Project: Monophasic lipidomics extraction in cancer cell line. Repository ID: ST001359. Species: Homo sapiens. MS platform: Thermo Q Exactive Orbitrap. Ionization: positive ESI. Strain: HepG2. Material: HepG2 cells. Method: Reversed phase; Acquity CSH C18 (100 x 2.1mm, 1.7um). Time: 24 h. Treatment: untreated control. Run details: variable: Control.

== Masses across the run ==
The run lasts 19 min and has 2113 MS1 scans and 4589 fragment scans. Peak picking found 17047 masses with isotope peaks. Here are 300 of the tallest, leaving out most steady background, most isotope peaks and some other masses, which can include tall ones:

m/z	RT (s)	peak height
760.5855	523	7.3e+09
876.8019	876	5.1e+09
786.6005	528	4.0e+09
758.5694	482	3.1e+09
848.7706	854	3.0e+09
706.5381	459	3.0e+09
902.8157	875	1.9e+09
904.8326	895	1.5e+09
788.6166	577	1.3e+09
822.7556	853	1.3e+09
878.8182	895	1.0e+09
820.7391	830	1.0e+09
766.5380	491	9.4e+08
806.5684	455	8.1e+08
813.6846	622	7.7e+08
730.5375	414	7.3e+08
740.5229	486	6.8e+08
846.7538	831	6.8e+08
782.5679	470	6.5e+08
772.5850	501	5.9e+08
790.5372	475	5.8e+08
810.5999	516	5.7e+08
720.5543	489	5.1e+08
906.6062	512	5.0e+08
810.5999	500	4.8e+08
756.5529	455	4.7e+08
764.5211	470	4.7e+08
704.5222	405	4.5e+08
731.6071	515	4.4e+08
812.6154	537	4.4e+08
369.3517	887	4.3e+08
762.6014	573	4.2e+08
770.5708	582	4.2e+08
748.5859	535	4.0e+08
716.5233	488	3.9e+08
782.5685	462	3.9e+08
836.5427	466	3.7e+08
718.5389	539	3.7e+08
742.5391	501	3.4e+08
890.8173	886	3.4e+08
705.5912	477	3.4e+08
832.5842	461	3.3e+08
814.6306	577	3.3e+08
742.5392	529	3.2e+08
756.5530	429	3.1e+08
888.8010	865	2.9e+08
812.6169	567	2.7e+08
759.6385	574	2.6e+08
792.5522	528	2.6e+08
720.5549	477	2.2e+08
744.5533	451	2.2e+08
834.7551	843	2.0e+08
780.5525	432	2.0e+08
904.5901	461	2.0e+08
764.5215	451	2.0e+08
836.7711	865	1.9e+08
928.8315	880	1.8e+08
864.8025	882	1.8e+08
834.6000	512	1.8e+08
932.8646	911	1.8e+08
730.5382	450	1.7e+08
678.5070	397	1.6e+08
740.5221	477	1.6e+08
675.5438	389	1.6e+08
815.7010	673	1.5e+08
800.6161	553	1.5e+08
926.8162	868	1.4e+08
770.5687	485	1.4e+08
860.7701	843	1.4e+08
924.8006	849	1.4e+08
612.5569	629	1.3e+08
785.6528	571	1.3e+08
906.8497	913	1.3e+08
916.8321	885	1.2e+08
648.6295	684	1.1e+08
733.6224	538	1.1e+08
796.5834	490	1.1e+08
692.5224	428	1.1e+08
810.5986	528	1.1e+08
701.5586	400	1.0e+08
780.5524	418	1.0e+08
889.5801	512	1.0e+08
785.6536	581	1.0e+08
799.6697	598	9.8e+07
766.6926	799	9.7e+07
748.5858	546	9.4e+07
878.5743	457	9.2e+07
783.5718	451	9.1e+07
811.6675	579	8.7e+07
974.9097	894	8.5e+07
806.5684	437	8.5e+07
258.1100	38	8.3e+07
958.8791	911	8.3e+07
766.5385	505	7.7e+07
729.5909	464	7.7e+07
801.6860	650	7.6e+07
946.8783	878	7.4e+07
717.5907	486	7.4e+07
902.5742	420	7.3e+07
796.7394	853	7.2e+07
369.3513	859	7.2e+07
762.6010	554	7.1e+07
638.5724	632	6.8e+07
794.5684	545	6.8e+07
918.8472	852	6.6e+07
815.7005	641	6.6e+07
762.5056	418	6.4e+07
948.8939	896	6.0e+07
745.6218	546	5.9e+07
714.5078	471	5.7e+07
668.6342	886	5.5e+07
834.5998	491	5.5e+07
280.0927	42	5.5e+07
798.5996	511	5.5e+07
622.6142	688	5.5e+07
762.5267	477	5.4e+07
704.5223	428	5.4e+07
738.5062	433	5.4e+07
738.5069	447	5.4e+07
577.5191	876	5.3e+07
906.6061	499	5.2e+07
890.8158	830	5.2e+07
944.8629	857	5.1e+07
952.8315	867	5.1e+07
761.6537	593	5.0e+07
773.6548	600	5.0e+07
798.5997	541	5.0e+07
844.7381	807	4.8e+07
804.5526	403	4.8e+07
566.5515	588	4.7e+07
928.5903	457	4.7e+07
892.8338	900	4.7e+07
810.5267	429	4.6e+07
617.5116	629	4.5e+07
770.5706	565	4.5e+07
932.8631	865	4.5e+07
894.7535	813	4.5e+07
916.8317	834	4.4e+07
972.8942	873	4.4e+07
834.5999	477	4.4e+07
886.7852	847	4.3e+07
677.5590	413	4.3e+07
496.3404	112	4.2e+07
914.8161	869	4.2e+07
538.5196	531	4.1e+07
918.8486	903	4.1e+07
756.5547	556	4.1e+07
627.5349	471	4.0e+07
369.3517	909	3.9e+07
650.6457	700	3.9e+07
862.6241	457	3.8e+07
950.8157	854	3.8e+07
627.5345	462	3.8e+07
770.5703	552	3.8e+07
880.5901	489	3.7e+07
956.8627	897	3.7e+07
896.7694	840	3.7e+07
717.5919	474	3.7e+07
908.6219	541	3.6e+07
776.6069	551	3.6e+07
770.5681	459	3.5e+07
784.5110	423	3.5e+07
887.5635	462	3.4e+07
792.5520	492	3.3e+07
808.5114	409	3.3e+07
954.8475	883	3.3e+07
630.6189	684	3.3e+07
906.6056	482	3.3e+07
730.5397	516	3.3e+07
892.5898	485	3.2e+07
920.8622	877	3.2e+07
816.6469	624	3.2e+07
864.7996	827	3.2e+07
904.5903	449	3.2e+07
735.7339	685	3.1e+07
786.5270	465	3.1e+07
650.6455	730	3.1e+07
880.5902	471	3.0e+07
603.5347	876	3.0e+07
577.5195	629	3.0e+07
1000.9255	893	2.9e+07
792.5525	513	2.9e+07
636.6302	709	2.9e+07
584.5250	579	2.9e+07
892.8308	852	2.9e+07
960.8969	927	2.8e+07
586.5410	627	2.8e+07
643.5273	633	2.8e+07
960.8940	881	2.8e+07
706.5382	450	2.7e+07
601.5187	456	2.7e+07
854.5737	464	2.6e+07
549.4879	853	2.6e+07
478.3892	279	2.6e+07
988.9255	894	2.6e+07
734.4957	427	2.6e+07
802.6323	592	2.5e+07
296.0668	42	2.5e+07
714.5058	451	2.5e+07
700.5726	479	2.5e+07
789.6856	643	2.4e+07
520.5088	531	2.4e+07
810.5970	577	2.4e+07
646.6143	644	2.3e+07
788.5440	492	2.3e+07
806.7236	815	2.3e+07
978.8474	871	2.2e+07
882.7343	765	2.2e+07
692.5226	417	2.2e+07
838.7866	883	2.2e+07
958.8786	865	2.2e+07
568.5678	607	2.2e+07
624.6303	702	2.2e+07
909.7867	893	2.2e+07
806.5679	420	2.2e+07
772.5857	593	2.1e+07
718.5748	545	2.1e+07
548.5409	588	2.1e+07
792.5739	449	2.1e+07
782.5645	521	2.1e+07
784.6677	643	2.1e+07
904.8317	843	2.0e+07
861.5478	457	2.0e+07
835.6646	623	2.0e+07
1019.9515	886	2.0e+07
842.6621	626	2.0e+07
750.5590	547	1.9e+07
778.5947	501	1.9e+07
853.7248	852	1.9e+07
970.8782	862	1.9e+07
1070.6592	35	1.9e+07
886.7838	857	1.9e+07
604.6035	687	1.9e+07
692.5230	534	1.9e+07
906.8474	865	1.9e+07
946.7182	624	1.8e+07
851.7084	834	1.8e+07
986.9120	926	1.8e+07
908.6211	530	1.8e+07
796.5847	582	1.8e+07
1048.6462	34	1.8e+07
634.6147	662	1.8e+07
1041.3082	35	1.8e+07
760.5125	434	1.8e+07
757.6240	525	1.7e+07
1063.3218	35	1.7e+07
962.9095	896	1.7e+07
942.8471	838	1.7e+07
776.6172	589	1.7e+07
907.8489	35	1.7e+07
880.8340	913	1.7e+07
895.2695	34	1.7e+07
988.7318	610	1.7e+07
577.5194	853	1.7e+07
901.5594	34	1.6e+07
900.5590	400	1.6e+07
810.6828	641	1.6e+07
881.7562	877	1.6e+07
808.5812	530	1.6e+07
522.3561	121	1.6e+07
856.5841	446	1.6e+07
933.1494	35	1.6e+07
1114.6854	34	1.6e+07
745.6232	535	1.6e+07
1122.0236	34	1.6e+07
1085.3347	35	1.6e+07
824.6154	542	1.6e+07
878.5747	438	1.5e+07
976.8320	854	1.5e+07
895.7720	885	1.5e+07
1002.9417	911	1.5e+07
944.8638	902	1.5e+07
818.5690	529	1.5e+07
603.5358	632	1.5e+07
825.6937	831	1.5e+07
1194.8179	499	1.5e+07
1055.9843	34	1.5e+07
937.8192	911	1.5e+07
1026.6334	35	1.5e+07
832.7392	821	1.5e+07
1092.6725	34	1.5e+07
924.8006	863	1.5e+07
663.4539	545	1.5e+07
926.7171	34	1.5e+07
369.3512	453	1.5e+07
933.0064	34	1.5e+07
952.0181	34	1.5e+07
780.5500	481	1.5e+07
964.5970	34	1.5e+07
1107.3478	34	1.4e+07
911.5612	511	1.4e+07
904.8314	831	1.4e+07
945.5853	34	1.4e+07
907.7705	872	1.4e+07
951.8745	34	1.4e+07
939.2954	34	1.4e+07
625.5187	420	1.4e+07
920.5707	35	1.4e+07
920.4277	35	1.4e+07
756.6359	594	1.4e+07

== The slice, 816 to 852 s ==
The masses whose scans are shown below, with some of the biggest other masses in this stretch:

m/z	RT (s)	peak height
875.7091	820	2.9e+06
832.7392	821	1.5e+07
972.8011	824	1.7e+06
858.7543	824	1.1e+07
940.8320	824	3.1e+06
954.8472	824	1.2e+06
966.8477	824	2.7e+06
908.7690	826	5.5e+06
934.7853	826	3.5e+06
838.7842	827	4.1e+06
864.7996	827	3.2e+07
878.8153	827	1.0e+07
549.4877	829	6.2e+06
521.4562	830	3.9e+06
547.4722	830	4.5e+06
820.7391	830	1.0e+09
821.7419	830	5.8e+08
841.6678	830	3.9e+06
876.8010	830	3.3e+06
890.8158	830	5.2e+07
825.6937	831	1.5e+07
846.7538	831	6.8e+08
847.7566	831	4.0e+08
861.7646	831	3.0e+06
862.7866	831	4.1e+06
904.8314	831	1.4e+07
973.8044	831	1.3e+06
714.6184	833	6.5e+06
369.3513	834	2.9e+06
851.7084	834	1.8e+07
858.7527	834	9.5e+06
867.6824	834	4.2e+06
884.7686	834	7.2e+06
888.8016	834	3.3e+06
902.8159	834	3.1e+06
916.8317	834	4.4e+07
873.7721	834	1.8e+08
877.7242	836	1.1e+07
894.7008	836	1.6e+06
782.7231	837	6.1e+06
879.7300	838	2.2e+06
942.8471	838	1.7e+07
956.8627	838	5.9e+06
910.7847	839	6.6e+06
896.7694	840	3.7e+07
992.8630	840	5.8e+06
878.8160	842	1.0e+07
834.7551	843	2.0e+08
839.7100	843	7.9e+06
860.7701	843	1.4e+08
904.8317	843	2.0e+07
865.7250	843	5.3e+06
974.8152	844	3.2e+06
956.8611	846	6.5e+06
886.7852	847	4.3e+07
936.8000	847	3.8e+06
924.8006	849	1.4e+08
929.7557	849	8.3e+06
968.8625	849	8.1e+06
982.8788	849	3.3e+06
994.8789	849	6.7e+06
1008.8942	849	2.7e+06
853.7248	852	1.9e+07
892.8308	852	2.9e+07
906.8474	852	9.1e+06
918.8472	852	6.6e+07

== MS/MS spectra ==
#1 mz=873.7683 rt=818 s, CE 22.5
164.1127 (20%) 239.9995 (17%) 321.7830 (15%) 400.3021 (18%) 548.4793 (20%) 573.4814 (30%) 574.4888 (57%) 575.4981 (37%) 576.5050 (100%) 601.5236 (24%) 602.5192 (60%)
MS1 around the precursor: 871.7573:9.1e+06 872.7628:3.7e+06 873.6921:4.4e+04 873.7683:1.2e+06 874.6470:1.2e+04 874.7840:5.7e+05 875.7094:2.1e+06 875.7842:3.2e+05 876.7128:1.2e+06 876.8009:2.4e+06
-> Tentative composition C54H101N2O6+. Another ion of the same compound would help confirm this.
Peaks:
575.4981: C32H67N2O6+
573.4814: C32H65N2O6+
548.4793: C35H64O4+•
400.3021: C29H38N+

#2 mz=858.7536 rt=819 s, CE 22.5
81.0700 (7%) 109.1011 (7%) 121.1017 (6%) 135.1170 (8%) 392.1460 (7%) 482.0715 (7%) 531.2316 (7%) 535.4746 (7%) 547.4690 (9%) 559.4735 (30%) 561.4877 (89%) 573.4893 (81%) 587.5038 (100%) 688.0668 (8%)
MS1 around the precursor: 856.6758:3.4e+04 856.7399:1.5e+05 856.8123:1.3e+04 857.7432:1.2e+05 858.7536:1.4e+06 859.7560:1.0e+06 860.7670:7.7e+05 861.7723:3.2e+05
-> [M+NH4]+ of TG 51:4, C54H96O6 (rule-based lipid annotation).
Peaks:
587.5038: C38H67O4+
573.4893: C37H65O4+
561.4877: C36H65O4+
559.4735: C36H63O4+
547.4690: C35H63O4+
535.4746: C34H63O4+
135.1170: C10H15+
121.1017: C9H13+
109.1011: C8H13+
81.0700: C6H9+

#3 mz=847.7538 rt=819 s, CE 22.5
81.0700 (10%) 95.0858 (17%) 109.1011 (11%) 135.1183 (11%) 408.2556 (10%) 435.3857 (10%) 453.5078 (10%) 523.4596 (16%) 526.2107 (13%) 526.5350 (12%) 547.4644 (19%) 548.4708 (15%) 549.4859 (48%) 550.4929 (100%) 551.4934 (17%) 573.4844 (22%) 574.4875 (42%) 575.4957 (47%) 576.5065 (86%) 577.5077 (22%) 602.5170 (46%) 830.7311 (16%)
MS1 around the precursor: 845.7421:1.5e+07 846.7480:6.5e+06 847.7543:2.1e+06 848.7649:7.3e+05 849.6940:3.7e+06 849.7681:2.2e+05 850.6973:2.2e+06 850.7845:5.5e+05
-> Small ions: 109.1011 C8H13+, 95.0858 C7H11+, 81.0700 C6H9+. Formula: undetermined. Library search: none. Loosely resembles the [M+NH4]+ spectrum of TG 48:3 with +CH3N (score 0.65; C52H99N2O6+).

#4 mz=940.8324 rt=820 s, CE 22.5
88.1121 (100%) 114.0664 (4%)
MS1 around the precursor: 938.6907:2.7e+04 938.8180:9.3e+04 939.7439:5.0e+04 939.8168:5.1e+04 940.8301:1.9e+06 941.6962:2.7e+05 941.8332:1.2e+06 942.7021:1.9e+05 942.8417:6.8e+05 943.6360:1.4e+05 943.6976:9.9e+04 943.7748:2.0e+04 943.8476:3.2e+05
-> Tentative composition C60H110NO6+.

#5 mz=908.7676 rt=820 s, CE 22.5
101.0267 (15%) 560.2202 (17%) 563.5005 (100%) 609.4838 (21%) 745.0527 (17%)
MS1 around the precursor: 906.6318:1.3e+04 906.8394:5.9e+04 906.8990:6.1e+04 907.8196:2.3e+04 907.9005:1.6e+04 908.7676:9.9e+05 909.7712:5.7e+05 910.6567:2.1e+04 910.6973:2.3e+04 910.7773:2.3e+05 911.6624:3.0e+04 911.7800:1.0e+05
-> Tentative composition C58H102NO6+.
Peaks:
563.5005: C36H67O4+

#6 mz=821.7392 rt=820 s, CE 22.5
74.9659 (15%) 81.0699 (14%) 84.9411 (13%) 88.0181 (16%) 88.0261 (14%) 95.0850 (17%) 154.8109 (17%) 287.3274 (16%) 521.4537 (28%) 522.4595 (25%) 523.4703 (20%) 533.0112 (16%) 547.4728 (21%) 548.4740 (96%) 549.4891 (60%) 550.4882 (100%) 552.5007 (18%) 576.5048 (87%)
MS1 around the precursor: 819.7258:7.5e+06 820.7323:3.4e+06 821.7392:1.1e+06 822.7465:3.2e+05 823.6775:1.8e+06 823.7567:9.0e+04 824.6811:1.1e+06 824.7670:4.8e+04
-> Small ions: 95.0850 C7H11+, 81.0699 C6H9+. Formula: undetermined. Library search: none.

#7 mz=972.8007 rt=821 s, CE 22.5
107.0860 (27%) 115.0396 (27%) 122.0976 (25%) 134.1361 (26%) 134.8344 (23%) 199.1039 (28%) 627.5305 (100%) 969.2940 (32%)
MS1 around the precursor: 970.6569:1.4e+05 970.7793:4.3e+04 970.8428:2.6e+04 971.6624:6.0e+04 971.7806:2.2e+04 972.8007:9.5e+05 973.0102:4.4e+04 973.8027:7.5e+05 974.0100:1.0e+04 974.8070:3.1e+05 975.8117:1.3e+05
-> Tentative composition C63H106NO6+.

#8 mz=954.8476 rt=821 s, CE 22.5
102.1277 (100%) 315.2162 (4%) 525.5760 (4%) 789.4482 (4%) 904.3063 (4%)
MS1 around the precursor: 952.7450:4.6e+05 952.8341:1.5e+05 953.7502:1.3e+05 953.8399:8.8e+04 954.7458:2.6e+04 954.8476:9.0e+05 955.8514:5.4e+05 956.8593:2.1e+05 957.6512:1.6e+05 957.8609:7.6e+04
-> Tentative composition C61H112NO6+. Likely class: Glycerolipids.

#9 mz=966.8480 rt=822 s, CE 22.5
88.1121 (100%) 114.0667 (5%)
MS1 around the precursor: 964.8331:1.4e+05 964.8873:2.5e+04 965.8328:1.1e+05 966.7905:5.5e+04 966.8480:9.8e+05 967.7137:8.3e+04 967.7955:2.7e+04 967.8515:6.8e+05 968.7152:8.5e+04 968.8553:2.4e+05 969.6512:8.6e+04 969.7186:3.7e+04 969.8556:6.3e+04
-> Tentative composition C62H112NO6+.

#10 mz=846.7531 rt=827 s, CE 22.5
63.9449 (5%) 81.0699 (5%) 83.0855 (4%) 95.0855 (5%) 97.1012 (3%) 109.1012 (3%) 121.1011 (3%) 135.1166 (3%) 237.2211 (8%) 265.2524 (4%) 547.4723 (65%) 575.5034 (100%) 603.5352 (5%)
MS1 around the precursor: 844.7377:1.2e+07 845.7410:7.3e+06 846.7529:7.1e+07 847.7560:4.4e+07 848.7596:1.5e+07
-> Lipid: TG 50:3 (C53H96O6, [M+NH4]+).
Peaks:
603.5352: C39H71O4+
575.5034: C37H67O4+
547.4723: C35H63O4+
237.2211: C16H29O+
95.0855: C7H11+
81.0699: C6H9+

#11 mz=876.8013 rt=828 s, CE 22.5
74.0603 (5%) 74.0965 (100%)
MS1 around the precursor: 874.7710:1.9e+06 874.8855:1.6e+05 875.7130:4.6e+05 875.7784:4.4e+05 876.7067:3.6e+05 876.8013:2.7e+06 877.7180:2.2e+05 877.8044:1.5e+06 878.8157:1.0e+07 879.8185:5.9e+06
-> Ion formula C55H106NO6+; adduct and structure open. Likely class: Glycerolipids.

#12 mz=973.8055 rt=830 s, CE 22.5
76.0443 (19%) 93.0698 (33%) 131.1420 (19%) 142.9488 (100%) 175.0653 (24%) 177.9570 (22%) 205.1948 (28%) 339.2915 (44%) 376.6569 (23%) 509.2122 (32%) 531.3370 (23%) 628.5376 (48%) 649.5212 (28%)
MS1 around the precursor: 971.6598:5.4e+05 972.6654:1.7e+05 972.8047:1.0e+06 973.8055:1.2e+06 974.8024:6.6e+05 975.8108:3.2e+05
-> Ion formula C63H106NO6+; adduct and structure open. The selected precursor is its M+1 isotope peak.

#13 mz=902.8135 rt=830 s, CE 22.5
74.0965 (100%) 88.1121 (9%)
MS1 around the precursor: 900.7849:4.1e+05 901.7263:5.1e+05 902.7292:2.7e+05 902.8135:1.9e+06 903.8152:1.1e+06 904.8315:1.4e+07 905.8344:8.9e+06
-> Ion formula C57H108NO6+; adduct and structure open. Likely class: Glycerolipids.

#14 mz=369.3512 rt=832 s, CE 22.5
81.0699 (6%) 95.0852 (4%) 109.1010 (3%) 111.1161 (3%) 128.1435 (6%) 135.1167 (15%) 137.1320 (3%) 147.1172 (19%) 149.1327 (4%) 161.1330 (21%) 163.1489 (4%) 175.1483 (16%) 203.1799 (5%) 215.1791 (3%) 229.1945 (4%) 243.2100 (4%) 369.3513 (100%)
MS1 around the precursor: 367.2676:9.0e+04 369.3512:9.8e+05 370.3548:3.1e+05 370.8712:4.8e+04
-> Ion formula C27H45+; adduct and structure open. Likely class: Steroids and steroid derivatives.
Peaks:
369.3513: C27H45+ precursor
243.2100: C18H27+ (loss of C9H18)
229.1945: C17H25+ (loss of C10H20)
215.1791: C16H23+ (loss of C11H22)
203.1799: C15H23+ (loss of C12H22)
175.1483: C13H19+ (loss of C14H26)
163.1489: C12H19+
161.1330: C12H17+
149.1327: C11H17+
147.1172: C11H15+
137.1320: C10H17+
135.1167: C10H15+
111.1161: C8H15+
109.1010: C8H13+
95.0852: C7H11+
81.0699: C6H9+

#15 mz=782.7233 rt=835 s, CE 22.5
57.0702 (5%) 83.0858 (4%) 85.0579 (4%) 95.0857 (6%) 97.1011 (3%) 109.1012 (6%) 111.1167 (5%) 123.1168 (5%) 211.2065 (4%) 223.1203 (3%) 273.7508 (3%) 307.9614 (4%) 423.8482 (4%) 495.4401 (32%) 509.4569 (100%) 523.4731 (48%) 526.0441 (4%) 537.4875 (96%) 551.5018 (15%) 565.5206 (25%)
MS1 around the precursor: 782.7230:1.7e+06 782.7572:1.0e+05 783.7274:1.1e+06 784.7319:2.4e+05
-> triacylglycerol; TG 45:0; C48H92O6; [M+NH4]+.
Peaks:
565.5206: C36H69O4+
551.5018: C35H67O4+
537.4875: C34H65O4+
523.4731: C33H63O4+
509.4569: C32H61O4+
495.4401: C31H59O4+
211.2065: C14H27O+
123.1168: C9H15+
111.1167: C8H15+
109.1012: C8H13+
95.0857: C7H11+
83.0858: C6H11+
57.0702: C4H9+

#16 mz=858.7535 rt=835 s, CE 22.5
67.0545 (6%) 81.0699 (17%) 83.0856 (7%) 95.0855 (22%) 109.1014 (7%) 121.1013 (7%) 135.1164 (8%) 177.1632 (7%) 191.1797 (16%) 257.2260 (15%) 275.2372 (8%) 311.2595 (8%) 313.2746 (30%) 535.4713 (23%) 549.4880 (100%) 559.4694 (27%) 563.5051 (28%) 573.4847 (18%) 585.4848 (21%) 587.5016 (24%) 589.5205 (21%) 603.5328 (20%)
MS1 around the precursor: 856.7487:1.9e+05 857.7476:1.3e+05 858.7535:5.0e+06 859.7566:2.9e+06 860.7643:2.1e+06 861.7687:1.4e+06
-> [M+NH4]+ of TG 51:4, C54H96O6 (rule-based lipid annotation). Sum composition; the individual chains are not resolved.
Peaks:
603.5328: C39H71O4+
589.5205: C38H69O4+
587.5016: C38H67O4+
585.4848: C38H65O4+
573.4847: C37H65O4+
563.5051: C36H67O4+
559.4694: C36H63O4+
549.4880: C35H65O4+
535.4713: C34H63O4+
313.2746: C19H37O3+
311.2595: C19H35O3+
275.2372: C19H31O+
257.2260: C19H29+
191.1797: C14H23+
177.1632: C13H21+
135.1164: C10H15+
121.1013: C9H13+
109.1014: C8H13+
95.0855: C7H11+
83.0856: C6H11+
81.0699: C6H9+
67.0545: C5H7+

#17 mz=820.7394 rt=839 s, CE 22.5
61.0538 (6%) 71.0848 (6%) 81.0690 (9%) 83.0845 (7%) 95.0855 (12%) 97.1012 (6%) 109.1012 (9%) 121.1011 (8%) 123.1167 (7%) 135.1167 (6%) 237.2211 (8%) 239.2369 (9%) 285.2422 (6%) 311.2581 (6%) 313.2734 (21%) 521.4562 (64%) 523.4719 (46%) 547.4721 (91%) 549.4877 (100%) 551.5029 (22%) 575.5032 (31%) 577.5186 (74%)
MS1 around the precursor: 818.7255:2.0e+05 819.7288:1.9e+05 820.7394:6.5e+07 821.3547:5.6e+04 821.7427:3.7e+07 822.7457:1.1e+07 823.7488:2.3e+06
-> [M+NH4]+ of TG 48:2, C51H94O6 (rule-based lipid annotation).
Peaks:
577.5186: C37H69O4+
575.5032: C37H67O4+
551.5029: C35H67O4+
549.4877: C35H65O4+
547.4721: C35H63O4+
523.4719: C33H63O4+
521.4562: C33H61O4+
313.2734: C19H37O3+
311.2581: C19H35O3+
285.2422: C17H33O3+
239.2369: C16H31O+
237.2211: C16H29O+
135.1167: C10H15+
123.1167: C9H15+
121.1011: C9H13+
109.1012: C8H13+
97.1012: C7H13+
95.0855: C7H11+
83.0845: C6H11+
81.0690: C6H9+
71.0848: C5H11+

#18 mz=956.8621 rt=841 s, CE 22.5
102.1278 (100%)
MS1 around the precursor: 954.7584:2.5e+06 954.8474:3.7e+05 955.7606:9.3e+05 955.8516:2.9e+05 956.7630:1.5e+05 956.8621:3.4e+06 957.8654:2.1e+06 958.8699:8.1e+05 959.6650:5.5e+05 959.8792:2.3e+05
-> Tentative composition C61H114NO6+.

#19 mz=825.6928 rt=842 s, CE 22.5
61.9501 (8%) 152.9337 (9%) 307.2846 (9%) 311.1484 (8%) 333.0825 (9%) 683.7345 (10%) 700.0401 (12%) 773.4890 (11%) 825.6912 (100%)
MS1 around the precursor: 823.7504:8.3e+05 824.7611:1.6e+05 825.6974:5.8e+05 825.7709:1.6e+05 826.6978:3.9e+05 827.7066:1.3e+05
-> Elutes with scan 17, and the two masses fit one molecule, C51H94O6, as [M+NH4]+ there and [M+Na]+ here. The ion is then C51H94NaO6+.

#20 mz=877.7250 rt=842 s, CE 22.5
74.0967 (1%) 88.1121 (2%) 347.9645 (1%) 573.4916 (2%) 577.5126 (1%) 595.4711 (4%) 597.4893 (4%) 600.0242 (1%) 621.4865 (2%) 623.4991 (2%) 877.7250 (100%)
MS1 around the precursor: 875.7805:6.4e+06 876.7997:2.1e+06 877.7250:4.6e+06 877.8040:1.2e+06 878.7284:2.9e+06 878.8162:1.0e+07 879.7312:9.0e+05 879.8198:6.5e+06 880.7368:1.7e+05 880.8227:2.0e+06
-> Tentative composition C55H98NaO6+.
Peaks:
877.7250: C55H98NaO6+ precursor
623.4991: C39H68NaO4+
621.4865: C39H66NaO4+
597.4893: C39H65O4+

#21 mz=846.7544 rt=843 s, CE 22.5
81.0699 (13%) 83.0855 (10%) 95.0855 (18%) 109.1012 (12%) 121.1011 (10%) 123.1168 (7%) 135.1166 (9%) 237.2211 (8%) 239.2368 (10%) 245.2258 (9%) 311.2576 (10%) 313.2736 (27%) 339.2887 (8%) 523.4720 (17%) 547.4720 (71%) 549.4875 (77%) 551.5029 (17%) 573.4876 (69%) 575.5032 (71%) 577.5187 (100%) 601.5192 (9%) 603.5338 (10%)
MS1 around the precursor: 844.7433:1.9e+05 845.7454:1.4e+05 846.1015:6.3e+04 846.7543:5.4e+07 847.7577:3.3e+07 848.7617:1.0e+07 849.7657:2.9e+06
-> Level 3: TG 50:3 | C53H96O6 | [M+NH4]+.
Peaks:
603.5338: C39H71O4+
601.5192: C39H69O4+
577.5187: C37H69O4+
575.5032: C37H67O4+
573.4876: C37H65O4+
551.5029: C35H67O4+
549.4875: C35H65O4+
547.4720: C35H63O4+
523.4720: C33H63O4+
339.2887: C21H39O3+
313.2736: C19H37O3+
311.2576: C19H35O3+
245.2258: C18H29+
239.2368: C16H31O+
237.2211: C16H29O+
135.1166: C10H15+
123.1168: C9H15+
121.1011: C9H13+
109.1012: C8H13+
95.0855: C7H11+
83.0855: C6H11+
81.0699: C6H9+

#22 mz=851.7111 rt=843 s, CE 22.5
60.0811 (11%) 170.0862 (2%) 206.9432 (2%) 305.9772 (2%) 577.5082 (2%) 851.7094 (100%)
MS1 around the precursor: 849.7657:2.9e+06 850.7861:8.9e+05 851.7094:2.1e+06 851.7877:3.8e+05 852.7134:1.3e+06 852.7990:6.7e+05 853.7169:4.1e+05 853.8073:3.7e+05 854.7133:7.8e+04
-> Tentative composition C53H96NaO6+. A better scan would help confirm this.

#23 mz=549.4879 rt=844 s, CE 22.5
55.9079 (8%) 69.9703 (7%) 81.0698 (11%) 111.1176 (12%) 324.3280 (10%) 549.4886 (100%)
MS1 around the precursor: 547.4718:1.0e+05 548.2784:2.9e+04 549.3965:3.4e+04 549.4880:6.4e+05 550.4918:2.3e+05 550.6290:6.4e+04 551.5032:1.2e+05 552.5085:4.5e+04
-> Elutes with scan 17, whose fragments include this mass, so it may be a piece formed before the scan. Without that clue: Ion formula C35H65O4+; adduct and structure open. A better scan would help confirm this.

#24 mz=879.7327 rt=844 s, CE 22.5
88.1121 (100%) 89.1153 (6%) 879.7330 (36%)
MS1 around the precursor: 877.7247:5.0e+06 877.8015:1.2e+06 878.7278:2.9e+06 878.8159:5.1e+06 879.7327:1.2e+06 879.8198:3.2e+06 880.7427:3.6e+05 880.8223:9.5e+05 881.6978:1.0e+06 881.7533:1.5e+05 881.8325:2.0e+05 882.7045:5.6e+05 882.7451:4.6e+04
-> Tentative composition C55H98NaO6+. The selected precursor is its M+2 isotope peak. The spectrum may be mixed.

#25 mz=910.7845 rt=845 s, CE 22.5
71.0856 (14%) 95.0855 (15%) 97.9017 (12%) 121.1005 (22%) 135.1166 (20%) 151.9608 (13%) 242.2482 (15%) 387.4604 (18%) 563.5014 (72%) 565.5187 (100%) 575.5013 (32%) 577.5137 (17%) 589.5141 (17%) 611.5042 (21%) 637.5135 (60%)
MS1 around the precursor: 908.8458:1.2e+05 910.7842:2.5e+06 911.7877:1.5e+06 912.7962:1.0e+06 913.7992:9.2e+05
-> Lipid: TG 55:6 (C58H100O6, [M+NH4]+). Sum composition; the individual chains are not resolved.
Peaks:
611.5042: C40H67O4+
575.5013: C37H67O4+
565.5187: C36H69O4+
563.5014: C36H67O4+
242.2482: C15H32NO+
135.1166: C10H15+
121.1005: C9H13+
95.0855: C7H11+
71.0856: C5H11+

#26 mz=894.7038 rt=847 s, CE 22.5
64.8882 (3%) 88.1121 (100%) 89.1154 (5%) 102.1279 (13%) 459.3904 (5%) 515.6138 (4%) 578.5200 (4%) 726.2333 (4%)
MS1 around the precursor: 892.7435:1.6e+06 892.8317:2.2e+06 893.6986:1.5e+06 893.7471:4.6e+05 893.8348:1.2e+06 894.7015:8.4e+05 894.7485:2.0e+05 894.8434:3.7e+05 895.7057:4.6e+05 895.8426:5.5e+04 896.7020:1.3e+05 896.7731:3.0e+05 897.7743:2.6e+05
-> Small ions: 102.1279 C6H16N+, 88.1121 C5H14N+. Formula: undetermined. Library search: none.

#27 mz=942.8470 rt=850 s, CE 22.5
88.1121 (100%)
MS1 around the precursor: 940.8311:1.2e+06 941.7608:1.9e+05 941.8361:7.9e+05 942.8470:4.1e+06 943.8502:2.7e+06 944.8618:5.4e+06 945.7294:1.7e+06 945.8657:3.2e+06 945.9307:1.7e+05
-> Tentative composition C60H112NO6+.

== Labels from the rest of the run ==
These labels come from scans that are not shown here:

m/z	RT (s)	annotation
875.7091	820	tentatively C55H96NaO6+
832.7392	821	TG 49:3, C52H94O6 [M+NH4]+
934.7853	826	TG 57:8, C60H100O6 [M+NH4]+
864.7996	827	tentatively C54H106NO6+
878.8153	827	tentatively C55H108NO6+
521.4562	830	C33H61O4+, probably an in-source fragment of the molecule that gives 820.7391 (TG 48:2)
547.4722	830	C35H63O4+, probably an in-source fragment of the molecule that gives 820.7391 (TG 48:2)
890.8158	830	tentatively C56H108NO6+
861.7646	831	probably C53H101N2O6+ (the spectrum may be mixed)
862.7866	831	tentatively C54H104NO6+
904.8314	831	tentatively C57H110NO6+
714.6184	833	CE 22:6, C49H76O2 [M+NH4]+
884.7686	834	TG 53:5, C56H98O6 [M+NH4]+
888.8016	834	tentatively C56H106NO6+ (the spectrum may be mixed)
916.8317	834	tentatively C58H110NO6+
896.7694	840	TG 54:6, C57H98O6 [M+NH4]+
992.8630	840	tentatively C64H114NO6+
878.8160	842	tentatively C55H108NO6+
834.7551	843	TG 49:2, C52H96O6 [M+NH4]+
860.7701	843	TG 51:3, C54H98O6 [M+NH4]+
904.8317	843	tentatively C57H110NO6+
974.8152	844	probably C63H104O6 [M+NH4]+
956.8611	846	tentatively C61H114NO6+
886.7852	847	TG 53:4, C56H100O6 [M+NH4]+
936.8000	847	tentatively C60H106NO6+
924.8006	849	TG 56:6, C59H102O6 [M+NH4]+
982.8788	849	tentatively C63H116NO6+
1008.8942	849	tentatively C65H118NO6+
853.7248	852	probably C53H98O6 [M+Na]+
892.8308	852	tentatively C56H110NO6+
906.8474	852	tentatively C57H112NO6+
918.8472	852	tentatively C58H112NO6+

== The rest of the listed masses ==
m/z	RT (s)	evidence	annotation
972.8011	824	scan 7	tentatively C63H106NO6+
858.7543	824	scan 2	TG 51:4, C54H96O6 [M+NH4]+
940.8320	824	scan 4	tentatively C60H110NO6+
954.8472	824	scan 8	tentatively C61H112NO6+
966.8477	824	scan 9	tentatively C62H112NO6+
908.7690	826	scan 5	tentatively C58H102NO6+
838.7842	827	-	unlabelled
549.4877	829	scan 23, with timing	C35H65O4+, probably an in-source fragment of the molecule that gives 820.7391 (TG 48:2)
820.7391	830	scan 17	TG 48:2, C51H94O6 [M+NH4]+
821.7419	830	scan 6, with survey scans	probably an isotope peak of 820.7391
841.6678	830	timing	probably [M+K]+ of the molecule that gives 820.7391 (TG 48:2)
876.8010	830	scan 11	C55H106NO6+
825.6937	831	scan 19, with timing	probably [M+Na]+ of the molecule that gives 820.7391 (TG 48:2)
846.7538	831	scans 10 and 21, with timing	probably [M+NH4]+ of the molecule that gives 851.7084 (tentatively C53H96O6)
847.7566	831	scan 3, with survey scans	probably an isotope peak of 846.7538
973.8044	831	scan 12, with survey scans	probably an isotope peak of 972.8020
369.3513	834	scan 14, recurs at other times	C27H45+ (perhaps background, or a peak's tail)
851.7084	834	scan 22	tentatively C53H96NaO6+, which with 846.7538 and 867.6824 fits [M+Na]+ of C53H96O6
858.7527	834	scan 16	TG 51:4, C54H96O6 [M+NH4]+
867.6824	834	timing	probably [M+K]+ of the molecule that gives 851.7084 (tentatively C53H96O6)
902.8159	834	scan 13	C57H108NO6+
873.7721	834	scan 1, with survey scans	probably an isotope peak of 872.7692, and not the ion that its scan alone suggests
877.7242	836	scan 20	tentatively C55H98NaO6+
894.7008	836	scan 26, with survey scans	probably an isotope peak of 893.6987
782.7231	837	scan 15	TG 45:0, C48H92O6 [M+NH4]+
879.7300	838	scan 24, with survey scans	probably an isotope peak of 877.7242
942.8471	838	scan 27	tentatively C60H112NO6+
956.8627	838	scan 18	tentatively C61H114NO6+
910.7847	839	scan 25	TG 55:6, C58H100O6 [M+NH4]+
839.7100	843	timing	probably [M+Na]+ of the molecule that gives 834.7551 (TG 49:2)
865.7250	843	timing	probably [M+Na]+ of the molecule that gives 860.7701 (TG 51:3)
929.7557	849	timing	probably [M+Na]+ of the molecule that gives 924.8006 (TG 56:6)
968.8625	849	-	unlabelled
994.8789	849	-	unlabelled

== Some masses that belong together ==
- At 830 s, 6 masses probably come from one molecule, TG 48:2 (C51H94O6): 820.7391 [M+NH4]+, 825.6937 [M+Na]+, 841.6678 [M+K]+, 521.4562 fragment, 547.4722 fragment and 549.4877 fragment.
- At 834 s, 3 masses probably come from one molecule, C53H96O6: 851.7084 [M+Na]+, 846.7538 [M+NH4]+ and 867.6824 [M+K]+.
- At 843 s, 2 masses probably come from one molecule, TG 49:2 (C52H96O6): 834.7551 [M+NH4]+ and 839.7100 [M+Na]+.
- At 843 s, 2 masses probably come from one molecule, TG 51:3 (C54H98O6): 860.7701 [M+NH4]+ and 865.7250 [M+Na]+.
- At 849 s, 2 masses probably come from one molecule, TG 56:6 (C59H102O6): 924.8006 [M+NH4]+ and 929.7557 [M+Na]+.